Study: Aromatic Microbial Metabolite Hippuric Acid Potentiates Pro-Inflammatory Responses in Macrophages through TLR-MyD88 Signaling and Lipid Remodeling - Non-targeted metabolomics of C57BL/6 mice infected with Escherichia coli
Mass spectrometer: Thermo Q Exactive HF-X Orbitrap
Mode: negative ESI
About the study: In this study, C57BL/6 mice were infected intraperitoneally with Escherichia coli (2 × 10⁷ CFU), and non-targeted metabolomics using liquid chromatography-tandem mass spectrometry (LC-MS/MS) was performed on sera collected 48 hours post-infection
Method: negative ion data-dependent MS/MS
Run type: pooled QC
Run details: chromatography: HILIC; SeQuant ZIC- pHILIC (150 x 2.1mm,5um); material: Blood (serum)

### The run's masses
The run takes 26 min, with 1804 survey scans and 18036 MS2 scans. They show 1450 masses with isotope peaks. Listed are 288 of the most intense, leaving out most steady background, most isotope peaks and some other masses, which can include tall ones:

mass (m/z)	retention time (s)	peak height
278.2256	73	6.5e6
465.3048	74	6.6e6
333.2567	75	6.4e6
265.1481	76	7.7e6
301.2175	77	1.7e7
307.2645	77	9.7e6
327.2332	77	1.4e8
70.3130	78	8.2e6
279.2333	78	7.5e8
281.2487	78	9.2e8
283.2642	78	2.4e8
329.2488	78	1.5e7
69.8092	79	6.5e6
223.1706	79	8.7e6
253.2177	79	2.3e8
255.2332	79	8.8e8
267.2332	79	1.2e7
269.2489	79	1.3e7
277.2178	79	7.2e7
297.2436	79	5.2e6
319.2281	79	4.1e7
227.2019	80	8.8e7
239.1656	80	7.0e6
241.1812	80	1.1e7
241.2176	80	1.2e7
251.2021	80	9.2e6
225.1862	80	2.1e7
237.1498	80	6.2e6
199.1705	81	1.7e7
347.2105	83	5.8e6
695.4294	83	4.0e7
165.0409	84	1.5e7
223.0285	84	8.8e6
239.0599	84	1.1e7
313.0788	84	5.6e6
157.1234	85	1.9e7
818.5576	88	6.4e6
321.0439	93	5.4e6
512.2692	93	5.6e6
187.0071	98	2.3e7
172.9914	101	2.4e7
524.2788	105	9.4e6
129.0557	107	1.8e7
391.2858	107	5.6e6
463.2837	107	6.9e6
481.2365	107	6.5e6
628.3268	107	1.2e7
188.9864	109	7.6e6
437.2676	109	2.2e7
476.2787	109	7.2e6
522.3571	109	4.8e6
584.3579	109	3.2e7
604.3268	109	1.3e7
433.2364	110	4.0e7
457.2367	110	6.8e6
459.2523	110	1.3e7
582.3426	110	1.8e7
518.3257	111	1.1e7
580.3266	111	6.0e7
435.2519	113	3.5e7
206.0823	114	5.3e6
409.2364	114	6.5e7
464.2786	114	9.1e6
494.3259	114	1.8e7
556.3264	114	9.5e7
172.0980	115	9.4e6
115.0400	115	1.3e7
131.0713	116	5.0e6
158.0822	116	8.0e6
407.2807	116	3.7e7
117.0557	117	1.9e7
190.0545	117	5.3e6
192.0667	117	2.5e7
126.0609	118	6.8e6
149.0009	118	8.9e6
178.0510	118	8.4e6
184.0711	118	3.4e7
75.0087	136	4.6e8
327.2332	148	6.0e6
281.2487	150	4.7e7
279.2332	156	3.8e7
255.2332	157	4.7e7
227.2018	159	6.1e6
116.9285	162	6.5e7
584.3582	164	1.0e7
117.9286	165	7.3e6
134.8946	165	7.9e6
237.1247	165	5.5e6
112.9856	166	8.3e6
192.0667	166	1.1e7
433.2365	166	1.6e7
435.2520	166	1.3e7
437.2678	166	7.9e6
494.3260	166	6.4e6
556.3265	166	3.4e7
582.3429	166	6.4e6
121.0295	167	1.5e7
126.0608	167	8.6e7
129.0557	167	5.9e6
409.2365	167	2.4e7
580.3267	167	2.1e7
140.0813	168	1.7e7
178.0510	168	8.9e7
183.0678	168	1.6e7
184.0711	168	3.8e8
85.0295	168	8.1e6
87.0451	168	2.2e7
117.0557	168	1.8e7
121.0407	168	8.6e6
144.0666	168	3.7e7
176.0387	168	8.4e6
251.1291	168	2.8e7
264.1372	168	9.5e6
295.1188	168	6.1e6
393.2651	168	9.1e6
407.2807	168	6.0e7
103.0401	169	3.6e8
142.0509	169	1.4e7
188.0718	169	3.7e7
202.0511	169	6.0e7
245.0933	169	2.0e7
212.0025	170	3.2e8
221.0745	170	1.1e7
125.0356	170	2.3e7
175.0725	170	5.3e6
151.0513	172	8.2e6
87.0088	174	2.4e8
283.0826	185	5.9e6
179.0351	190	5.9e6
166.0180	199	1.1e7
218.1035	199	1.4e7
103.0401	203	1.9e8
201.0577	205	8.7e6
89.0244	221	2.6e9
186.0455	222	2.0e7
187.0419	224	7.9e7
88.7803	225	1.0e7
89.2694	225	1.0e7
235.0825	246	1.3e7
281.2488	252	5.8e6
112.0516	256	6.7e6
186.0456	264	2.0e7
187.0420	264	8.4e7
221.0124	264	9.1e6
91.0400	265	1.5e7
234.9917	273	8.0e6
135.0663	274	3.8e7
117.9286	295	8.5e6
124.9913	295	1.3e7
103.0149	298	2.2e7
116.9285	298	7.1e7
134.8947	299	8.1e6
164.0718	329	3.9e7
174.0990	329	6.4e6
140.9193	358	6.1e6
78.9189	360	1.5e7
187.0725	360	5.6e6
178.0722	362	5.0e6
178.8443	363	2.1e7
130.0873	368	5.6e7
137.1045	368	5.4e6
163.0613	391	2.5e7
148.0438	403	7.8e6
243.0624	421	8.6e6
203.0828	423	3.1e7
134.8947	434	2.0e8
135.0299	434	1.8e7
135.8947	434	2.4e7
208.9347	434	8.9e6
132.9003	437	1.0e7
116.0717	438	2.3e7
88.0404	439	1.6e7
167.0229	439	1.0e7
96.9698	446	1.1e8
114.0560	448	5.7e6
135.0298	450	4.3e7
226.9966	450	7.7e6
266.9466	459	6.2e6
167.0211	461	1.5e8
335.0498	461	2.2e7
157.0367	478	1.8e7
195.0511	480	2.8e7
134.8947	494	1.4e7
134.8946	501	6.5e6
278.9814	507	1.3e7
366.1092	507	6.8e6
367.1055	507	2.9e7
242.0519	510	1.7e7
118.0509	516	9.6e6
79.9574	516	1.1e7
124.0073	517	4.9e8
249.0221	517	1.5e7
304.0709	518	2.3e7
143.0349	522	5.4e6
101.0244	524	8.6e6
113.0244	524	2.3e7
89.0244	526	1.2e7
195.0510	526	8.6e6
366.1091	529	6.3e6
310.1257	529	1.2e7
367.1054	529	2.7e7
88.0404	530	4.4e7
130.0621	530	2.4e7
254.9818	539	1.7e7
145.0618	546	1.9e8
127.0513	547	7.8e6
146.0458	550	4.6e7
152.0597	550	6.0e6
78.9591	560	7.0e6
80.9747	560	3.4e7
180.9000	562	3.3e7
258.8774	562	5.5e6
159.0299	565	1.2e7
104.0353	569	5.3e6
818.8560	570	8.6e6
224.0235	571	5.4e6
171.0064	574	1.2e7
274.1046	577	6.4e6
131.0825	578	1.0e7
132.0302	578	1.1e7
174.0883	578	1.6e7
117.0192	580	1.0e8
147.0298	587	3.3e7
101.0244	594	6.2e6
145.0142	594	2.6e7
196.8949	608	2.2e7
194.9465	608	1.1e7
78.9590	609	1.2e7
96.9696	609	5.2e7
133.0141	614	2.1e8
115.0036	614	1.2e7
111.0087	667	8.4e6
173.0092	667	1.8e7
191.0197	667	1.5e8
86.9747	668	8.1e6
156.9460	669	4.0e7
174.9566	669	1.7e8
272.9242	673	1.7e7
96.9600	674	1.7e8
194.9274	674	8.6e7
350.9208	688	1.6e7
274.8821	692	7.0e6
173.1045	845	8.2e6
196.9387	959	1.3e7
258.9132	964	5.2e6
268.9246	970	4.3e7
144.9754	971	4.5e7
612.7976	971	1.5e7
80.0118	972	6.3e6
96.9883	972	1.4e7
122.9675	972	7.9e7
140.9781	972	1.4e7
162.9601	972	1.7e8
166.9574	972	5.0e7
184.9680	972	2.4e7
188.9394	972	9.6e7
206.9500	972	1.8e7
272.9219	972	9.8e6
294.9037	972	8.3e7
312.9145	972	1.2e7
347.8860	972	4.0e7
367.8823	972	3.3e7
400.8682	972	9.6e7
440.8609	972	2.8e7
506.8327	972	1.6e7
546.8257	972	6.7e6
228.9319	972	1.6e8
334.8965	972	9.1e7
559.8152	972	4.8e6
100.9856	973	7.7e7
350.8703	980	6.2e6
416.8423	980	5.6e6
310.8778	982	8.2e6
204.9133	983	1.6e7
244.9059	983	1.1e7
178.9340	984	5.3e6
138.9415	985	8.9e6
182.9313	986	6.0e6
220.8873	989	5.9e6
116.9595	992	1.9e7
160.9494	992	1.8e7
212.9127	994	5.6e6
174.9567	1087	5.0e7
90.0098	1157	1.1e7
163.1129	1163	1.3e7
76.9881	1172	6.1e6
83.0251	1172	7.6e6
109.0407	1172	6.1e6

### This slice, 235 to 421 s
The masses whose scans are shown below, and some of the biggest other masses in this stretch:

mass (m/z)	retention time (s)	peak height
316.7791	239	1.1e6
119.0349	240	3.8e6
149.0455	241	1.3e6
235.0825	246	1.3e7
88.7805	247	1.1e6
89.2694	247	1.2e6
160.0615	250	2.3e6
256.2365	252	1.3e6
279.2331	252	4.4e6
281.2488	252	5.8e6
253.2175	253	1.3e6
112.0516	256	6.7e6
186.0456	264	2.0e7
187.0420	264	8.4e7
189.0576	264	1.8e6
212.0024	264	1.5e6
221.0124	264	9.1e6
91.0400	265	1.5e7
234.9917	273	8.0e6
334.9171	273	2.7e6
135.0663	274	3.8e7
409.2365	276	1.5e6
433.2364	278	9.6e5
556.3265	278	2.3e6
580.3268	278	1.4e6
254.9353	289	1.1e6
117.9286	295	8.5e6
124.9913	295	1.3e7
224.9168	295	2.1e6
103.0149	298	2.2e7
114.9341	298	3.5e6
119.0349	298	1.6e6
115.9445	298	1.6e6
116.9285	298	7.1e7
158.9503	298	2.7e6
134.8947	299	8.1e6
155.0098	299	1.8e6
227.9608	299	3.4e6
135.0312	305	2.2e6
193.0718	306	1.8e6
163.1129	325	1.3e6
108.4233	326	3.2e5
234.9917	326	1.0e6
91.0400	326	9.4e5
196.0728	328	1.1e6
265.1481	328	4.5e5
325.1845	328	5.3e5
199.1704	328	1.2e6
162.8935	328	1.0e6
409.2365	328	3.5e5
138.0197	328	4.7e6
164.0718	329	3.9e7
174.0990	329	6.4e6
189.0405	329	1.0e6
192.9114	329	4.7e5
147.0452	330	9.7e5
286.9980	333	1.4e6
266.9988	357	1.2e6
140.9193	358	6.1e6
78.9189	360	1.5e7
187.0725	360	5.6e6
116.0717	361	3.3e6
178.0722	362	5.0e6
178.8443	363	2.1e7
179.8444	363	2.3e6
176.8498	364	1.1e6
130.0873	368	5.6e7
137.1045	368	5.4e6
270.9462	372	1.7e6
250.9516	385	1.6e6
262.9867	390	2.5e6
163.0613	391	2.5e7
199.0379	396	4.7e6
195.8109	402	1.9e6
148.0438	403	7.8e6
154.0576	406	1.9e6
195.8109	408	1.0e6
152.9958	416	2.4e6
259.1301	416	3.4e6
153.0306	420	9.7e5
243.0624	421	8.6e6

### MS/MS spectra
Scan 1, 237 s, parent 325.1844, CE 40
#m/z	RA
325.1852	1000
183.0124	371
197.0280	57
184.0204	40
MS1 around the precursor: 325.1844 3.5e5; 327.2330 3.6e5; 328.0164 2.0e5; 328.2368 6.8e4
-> Ion C18H29O3S-, likely [M-H]- of C18H30O3S; structure open. Class: Benzene and substituted derivatives.
Chance of each structure for C18H30O3S [M-H]-: 4-dodecan-3-ylbenzenesulfonic acid, CCCCCCCCCC(CC)c1ccc(S(=O)(=O)O)cc1 (9%) | 4-dodecan-6-ylbenzenesulfonic acid, CCCCCCC(CCCCC)c1ccc(S(=O)(=O)O)cc1 (9%) | 4-dodecan-2-ylbenzenesulfonic acid, CCCCCCCCCCC(C)c1ccc(S(=O)(=O)O)cc1 (6%) | Dodecylbenzenesulfonic acid, CCCCCCCCCCCCc1ccc(S(=O)(=O)O)cc1 (5%) | none of these (71%)

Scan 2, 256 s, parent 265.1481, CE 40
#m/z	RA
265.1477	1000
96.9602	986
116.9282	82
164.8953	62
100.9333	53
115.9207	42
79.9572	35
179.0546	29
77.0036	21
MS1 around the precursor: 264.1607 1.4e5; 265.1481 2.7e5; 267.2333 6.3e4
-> [M-H]- of C12H26O4S; probably Dodecyl sulfate, CCCCCCCCCCCCOS(=O)(=O)O or a near isomer. Class: Organic sulfuric acids and derivatives.
Chance of each structure for C12H26O4S [M-H]-: Dodecyl sulfate, CCCCCCCCCCCCOS(=O)(=O)O (45%) | none of these (55%)

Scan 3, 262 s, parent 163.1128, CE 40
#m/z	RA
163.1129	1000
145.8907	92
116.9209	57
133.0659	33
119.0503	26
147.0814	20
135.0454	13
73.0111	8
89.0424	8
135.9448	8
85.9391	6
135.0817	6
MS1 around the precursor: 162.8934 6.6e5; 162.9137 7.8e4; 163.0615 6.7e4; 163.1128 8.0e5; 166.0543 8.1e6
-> Ion C11H15O-, likely [M-H]- of C11H16O; structure open. The spectrum may be mixed.

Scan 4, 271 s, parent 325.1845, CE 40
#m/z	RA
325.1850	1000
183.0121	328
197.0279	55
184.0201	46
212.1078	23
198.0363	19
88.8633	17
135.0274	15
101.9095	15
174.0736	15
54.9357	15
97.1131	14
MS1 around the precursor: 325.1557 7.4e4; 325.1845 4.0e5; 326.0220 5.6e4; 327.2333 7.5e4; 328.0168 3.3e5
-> Tentatively 4-dodecan-6-ylbenzenesulfonic acid, CCCCCCC(CCCCC)c1ccc(S(=O)(=O)O)cc1 or a related isomer (C18H30O3S, [M-H]-). Class: Benzene and substituted derivatives.

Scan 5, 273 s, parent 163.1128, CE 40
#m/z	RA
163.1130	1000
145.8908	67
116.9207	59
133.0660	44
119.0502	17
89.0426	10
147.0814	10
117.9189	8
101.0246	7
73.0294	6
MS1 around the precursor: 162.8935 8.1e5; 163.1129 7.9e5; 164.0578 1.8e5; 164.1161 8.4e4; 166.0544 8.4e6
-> Ion C11H15O-, likely [M-H]- of C11H16O; structure open. The spectrum may be mixed.

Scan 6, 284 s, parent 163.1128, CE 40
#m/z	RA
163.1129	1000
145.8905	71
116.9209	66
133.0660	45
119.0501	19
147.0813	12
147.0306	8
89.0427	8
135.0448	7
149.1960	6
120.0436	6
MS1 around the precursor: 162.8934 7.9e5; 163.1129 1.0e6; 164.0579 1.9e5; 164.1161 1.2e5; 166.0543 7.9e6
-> Ion C11H15O-, likely [M-H]- of C11H16O; structure open.

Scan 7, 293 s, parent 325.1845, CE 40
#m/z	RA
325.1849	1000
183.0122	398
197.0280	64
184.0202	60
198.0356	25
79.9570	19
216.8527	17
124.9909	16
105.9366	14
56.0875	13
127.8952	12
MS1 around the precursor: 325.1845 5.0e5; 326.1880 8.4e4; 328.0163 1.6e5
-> Tentatively 4-dodecan-6-ylbenzenesulfonic acid, CCCCCCC(CCCCC)c1ccc(S(=O)(=O)O)cc1 or a related isomer (C18H30O3S, [M-H]-). Class: Benzene and substituted derivatives.

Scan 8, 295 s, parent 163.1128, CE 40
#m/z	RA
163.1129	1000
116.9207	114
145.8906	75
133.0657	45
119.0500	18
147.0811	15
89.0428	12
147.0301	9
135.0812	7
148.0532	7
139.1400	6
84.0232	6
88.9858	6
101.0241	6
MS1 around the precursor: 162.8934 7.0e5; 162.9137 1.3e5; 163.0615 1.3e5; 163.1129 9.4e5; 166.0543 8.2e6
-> Ion C11H15O-, likely [M-H]- of C11H16O; structure open. The spectrum may be mixed.

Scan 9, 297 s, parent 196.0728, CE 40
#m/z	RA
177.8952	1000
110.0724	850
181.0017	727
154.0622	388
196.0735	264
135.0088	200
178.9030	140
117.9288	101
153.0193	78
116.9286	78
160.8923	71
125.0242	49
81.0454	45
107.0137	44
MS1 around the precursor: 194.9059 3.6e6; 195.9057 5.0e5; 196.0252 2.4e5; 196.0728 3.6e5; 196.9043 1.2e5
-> Mass differences fit C2H2O to 154.0622, C3H2O3 to 110.0724. Ion formula C8H10N3O3-; adduct and structure open. The spectrum may be mixed.

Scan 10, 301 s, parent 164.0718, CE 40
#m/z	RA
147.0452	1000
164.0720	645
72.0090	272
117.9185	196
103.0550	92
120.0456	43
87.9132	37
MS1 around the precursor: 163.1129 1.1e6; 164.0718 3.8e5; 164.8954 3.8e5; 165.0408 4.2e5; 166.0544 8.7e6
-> C9H11NO2, seen as [M-H]-; assigned to Phenylalanine, NC(Cc1ccccc1)C(=O)O. Class: Carboxylic acids and derivatives.
Chance of each structure for C9H11NO2 [M-H]-: Phenylalanine, NC(Cc1ccccc1)C(=O)O (95%) | none of these (5%)

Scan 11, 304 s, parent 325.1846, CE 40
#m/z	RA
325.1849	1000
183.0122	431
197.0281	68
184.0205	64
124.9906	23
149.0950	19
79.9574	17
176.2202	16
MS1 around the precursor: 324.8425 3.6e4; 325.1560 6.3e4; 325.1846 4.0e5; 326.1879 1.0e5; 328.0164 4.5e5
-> Tentatively 4-dodecan-6-ylbenzenesulfonic acid, CCCCCCC(CCCCC)c1ccc(S(=O)(=O)O)cc1 or a related isomer (C18H30O3S, [M-H]-). Class: Benzene and substituted derivatives.

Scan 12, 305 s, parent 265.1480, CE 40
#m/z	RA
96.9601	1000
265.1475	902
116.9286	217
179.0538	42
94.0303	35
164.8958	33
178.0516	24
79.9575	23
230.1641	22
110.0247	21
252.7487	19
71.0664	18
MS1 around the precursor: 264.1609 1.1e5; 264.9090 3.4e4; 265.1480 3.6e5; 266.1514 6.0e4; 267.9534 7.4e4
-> Tentative composition C12H25O4S-. This spectrum alone may not be enough to confirm it.
Chance of each structure for C12H26O4S [M-H]-: Dodecyl sulfate, CCCCCCCCCCCCOS(=O)(=O)O (40%) | none of these (60%)

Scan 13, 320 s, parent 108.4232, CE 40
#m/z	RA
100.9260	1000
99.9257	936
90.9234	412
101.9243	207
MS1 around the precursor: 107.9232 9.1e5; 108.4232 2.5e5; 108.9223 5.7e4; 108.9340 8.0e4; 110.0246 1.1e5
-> Reads as inorganic or metal-containing ion.

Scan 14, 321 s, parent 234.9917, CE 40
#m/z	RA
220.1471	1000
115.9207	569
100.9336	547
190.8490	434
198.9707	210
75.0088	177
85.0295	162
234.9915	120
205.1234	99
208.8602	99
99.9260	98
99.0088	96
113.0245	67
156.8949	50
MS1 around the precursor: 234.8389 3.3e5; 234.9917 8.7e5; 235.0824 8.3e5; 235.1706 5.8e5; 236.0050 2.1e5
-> Reads as metal adduct ion. The spectrum may be mixed.

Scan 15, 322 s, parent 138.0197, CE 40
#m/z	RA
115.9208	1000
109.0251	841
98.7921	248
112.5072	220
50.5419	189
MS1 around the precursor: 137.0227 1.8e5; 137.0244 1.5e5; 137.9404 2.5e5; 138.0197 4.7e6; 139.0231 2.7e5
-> Ion C6H4NO3-, likely [M-H]- of C6H5NO3; structure open. Some main peaks are unassigned, so the spectrum may be mixed.

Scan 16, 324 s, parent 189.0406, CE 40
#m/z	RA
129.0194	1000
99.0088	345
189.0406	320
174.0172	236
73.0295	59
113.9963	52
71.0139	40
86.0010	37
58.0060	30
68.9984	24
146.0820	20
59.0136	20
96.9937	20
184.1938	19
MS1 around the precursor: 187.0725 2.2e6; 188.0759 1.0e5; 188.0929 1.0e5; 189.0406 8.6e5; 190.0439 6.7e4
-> Ion formula C7H9O6-; adduct and structure open.

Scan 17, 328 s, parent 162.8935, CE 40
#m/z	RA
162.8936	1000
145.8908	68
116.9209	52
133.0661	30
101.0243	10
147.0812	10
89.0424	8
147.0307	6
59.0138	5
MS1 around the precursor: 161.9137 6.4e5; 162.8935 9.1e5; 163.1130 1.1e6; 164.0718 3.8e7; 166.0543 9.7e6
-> No formula scored well. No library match. The spectrum may be mixed.

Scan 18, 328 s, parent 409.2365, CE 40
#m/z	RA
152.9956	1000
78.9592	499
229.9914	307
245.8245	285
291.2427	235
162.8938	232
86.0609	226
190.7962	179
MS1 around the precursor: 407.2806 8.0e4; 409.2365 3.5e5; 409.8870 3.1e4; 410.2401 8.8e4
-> Tentatively the lipid LPA 16:0 (C19H39O7P, [M-H]-).

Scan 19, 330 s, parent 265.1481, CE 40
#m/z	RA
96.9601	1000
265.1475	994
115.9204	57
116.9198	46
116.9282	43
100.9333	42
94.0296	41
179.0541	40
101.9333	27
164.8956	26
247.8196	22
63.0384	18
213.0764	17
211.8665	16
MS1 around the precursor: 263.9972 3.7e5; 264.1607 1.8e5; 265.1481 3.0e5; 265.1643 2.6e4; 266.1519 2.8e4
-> Ranked ion formulas (unconfirmed): C12H25O4S-, score 0.11. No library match.

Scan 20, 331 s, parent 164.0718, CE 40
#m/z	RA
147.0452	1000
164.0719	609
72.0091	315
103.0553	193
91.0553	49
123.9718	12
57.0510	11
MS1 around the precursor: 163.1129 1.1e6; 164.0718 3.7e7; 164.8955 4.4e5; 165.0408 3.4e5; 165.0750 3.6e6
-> C9H11NO2, seen as [M-H]-; assigned to Phenylalanine, NC(Cc1ccccc1)C(=O)O. Class: Carboxylic acids and derivatives.
Chance of each structure for C9H11NO2 [M-H]-: Phenylalanine, NC(Cc1ccccc1)C(=O)O (97%) | none of these (3%)

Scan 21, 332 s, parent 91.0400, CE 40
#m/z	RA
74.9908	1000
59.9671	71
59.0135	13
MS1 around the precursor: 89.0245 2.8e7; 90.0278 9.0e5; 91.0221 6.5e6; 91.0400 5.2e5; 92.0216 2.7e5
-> Tentative composition C3H7O3-. Some main peaks are unassigned, so the spectrum may be mixed. The spectrum may be mixed.

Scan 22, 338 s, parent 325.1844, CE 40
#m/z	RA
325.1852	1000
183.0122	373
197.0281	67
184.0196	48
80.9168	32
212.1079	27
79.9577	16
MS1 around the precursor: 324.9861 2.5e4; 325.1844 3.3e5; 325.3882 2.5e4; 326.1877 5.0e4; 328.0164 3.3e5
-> Tentatively 4-dodecan-6-ylbenzenesulfonic acid, CCCCCCC(CCCCC)c1ccc(S(=O)(=O)O)cc1 or a related isomer (C18H30O3S, [M-H]-). Class: Benzene and substituted derivatives.

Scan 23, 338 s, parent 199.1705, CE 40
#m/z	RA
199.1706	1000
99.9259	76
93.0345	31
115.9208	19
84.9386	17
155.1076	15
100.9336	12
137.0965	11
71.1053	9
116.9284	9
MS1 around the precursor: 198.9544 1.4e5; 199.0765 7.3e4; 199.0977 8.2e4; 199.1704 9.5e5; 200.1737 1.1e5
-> Ion formula C12H23O2-; adduct and structure open.

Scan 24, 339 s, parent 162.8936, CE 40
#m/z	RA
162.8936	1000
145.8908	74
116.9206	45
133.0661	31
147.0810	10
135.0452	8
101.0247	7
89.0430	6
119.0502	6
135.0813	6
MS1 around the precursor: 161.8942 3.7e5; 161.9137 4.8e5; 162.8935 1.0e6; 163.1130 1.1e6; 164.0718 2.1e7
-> No formula scored well. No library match. The spectrum may be mixed.

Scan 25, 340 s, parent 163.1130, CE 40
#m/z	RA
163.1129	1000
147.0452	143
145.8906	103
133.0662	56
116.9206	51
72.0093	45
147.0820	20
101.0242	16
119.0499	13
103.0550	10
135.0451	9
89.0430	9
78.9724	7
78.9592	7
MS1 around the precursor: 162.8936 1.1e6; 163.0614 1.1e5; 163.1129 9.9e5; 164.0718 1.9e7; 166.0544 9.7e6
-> Ion C11H15O-, likely [M-H]- of C11H16O; structure open. The spectrum may be mixed.

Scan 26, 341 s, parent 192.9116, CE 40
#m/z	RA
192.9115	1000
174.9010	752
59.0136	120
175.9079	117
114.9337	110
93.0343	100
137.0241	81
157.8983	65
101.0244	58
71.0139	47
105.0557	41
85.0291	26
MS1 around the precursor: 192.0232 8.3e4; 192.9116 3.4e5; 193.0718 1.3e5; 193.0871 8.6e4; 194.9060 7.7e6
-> Reads as inorganic or metal-containing ion.

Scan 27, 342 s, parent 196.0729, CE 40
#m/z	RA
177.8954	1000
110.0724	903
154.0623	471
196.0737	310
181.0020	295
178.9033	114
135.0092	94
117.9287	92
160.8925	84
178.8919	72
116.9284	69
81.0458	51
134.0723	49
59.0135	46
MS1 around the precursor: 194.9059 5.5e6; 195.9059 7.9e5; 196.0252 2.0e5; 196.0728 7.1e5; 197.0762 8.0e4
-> Mass differences fit C2H2O to 154.0623, C3H2O3 to 110.0724. Ion formula C8H10N3O3-; adduct and structure open. The spectrum may be mixed.

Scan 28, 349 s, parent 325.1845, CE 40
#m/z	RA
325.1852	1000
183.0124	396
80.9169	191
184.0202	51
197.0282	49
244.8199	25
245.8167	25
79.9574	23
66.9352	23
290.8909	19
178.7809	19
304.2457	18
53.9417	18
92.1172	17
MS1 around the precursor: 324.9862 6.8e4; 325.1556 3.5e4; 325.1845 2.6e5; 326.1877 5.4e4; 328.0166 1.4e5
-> Ion C18H29O3S-, likely [M-H]- of C18H30O3S; structure open. Class: Benzene and substituted derivatives.

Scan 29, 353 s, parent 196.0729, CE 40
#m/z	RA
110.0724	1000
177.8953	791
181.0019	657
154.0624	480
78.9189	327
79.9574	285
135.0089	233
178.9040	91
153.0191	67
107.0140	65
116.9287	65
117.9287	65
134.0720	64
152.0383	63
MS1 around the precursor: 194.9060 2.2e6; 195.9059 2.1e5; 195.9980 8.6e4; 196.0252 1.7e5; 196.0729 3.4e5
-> Mass differences fit C2H2O to 154.0624, C3H2O3 to 110.0724. No formula scored well. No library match. The spectrum may be mixed.

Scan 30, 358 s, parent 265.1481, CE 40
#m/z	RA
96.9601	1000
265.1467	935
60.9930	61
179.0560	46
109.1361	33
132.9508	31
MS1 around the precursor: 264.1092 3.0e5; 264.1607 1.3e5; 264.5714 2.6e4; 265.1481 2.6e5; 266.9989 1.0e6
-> Ion C12H25O4S-, likely [M-H]- of C12H26O4S; structure open. Class: Organic sulfuric acids and derivatives.

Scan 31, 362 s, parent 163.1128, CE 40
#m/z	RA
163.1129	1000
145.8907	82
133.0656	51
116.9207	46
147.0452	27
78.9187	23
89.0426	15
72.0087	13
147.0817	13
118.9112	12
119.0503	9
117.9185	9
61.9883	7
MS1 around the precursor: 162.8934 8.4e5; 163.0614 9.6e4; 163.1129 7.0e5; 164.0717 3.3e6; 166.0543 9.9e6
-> Ion C11H15O-, likely [M-H]- of C11H16O; structure open. The spectrum may be mixed.

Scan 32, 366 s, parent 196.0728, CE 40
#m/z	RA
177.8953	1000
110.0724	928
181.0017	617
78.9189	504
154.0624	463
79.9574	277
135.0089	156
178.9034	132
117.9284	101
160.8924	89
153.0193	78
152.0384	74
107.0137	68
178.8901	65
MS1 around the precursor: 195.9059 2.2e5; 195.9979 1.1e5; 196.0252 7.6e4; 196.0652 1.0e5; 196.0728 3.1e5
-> Mass differences fit C2H2O to 154.0624, C3H2O3 to 110.0724. No formula scored well. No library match. The spectrum may be mixed.

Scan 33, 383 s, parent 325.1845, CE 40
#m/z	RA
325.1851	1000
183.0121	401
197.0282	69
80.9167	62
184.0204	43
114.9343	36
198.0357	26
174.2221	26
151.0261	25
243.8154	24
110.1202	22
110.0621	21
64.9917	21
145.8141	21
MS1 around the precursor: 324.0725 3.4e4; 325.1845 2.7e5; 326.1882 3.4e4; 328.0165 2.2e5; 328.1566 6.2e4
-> Tentatively Dodecylbenzenesulfonic acid, CCCCCCCCCCCCc1ccc(S(=O)(=O)O)cc1 or a related isomer (C18H30O3S, [M-H]-). Class: Benzene and substituted derivatives. This scan alone may not settle the call.

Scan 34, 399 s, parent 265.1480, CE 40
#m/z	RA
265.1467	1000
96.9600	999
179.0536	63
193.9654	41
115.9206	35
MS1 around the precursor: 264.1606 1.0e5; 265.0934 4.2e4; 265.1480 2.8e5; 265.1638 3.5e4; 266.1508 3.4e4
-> [M-H]- of C12H26O4S; probably Dodecyl sulfate, CCCCCCCCCCCCOS(=O)(=O)O or a near isomer. Class: Organic sulfuric acids and derivatives.
Chance of each structure for C12H26O4S [M-H]-: Dodecyl sulfate, CCCCCCCCCCCCOS(=O)(=O)O (44%) | none of these (56%)

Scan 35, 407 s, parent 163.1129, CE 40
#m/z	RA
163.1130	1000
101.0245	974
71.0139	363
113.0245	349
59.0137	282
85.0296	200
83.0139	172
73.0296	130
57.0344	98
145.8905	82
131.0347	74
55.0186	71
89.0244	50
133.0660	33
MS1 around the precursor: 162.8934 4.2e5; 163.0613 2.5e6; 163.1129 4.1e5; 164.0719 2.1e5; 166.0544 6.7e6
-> Tentative composition C11H15O-. This spectrum alone may not be enough to confirm it. The spectrum may be mixed.

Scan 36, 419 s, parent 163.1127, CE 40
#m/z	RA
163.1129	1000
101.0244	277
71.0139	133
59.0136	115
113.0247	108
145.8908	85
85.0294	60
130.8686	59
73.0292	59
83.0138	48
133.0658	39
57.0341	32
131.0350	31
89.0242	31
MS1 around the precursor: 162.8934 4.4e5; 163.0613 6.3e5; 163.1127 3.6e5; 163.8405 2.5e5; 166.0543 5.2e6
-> Tentative composition C11H15O-. This spectrum alone may not be enough to confirm it. The spectrum may be mixed.

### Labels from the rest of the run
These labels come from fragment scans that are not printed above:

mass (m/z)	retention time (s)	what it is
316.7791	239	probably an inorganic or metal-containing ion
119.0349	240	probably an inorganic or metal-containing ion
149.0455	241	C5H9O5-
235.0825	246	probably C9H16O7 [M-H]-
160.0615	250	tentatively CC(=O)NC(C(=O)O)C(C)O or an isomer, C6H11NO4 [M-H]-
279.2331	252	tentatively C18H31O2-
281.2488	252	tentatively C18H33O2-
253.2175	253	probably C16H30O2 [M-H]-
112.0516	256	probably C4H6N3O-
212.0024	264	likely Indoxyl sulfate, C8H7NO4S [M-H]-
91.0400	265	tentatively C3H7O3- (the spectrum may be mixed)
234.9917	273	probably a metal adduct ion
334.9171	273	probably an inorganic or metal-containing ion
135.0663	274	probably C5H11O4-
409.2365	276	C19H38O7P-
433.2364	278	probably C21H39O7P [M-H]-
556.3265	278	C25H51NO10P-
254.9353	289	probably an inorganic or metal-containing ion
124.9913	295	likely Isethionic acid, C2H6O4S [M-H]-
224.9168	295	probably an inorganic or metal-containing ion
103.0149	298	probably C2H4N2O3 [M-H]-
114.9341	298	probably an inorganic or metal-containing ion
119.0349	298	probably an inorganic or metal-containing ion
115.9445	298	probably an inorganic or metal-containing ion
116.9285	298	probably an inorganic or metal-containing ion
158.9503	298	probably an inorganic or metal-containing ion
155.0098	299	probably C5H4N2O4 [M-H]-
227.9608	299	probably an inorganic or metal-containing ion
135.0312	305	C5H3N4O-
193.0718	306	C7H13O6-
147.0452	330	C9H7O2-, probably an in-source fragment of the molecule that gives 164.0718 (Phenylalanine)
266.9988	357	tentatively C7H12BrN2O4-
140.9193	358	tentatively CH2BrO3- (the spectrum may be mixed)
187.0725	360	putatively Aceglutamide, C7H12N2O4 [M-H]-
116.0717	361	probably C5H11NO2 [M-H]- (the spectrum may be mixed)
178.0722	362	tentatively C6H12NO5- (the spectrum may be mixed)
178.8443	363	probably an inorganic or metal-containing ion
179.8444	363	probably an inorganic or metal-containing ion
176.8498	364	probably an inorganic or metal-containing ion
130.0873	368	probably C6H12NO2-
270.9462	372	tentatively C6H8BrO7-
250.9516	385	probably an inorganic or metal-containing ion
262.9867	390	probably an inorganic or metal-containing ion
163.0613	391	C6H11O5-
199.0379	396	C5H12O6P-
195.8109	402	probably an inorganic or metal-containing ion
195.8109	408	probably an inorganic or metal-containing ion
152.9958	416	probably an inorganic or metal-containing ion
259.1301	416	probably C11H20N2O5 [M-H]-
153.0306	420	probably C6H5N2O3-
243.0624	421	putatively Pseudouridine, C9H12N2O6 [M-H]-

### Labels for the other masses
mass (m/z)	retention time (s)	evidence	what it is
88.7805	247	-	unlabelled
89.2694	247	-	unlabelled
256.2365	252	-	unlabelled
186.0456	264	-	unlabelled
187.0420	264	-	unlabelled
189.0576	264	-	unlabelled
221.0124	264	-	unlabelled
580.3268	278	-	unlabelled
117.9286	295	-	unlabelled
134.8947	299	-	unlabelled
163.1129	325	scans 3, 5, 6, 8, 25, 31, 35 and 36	probably C11H16O [M-H]- (the spectrum may be mixed)
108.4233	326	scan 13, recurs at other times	probably an inorganic or metal-containing ion (perhaps background, or a peak's tail)
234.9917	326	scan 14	probably a metal adduct ion
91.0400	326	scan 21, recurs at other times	tentatively C3H7O3- (the spectrum may be mixed) (perhaps background, or a peak's tail)
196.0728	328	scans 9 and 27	probably C8H10N3O3- (the spectrum may be mixed)
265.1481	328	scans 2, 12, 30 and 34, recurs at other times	likely Dodecyl sulfate or an isomer, C12H26O4S [M-H]-, usually a lab contaminant (perhaps background, or a peak's tail)
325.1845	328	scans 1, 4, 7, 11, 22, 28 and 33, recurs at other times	tentatively 4-dodecan-6-ylbenzenesulfonic acid or an isomer, C18H30O3S [M-H]-, usually a lab contaminant (perhaps background, or a peak's tail)
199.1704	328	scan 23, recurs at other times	probably C12H23O2- (perhaps background, or a peak's tail)
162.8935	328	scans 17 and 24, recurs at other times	unlabelled (perhaps background, or a peak's tail)
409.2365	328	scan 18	tentatively LPA 16:0, C19H39O7P [M-H]-
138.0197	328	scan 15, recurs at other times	probably C6H5NO3 [M-H]- (the spectrum may be mixed) (perhaps background, or a peak's tail)
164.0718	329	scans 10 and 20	Phenylalanine, C9H11NO2 [M-H]-
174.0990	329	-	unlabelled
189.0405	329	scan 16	C7H9O6-
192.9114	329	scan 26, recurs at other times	probably an inorganic or metal-containing ion (perhaps background, or a peak's tail)
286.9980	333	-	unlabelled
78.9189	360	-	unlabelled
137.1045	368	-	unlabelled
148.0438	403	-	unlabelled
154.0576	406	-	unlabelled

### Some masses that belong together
- At 329 s, 2 masses probably come from one molecule, Phenylalanine (C9H11NO2): 164.0718 [M-H]- and 147.0452 fragment.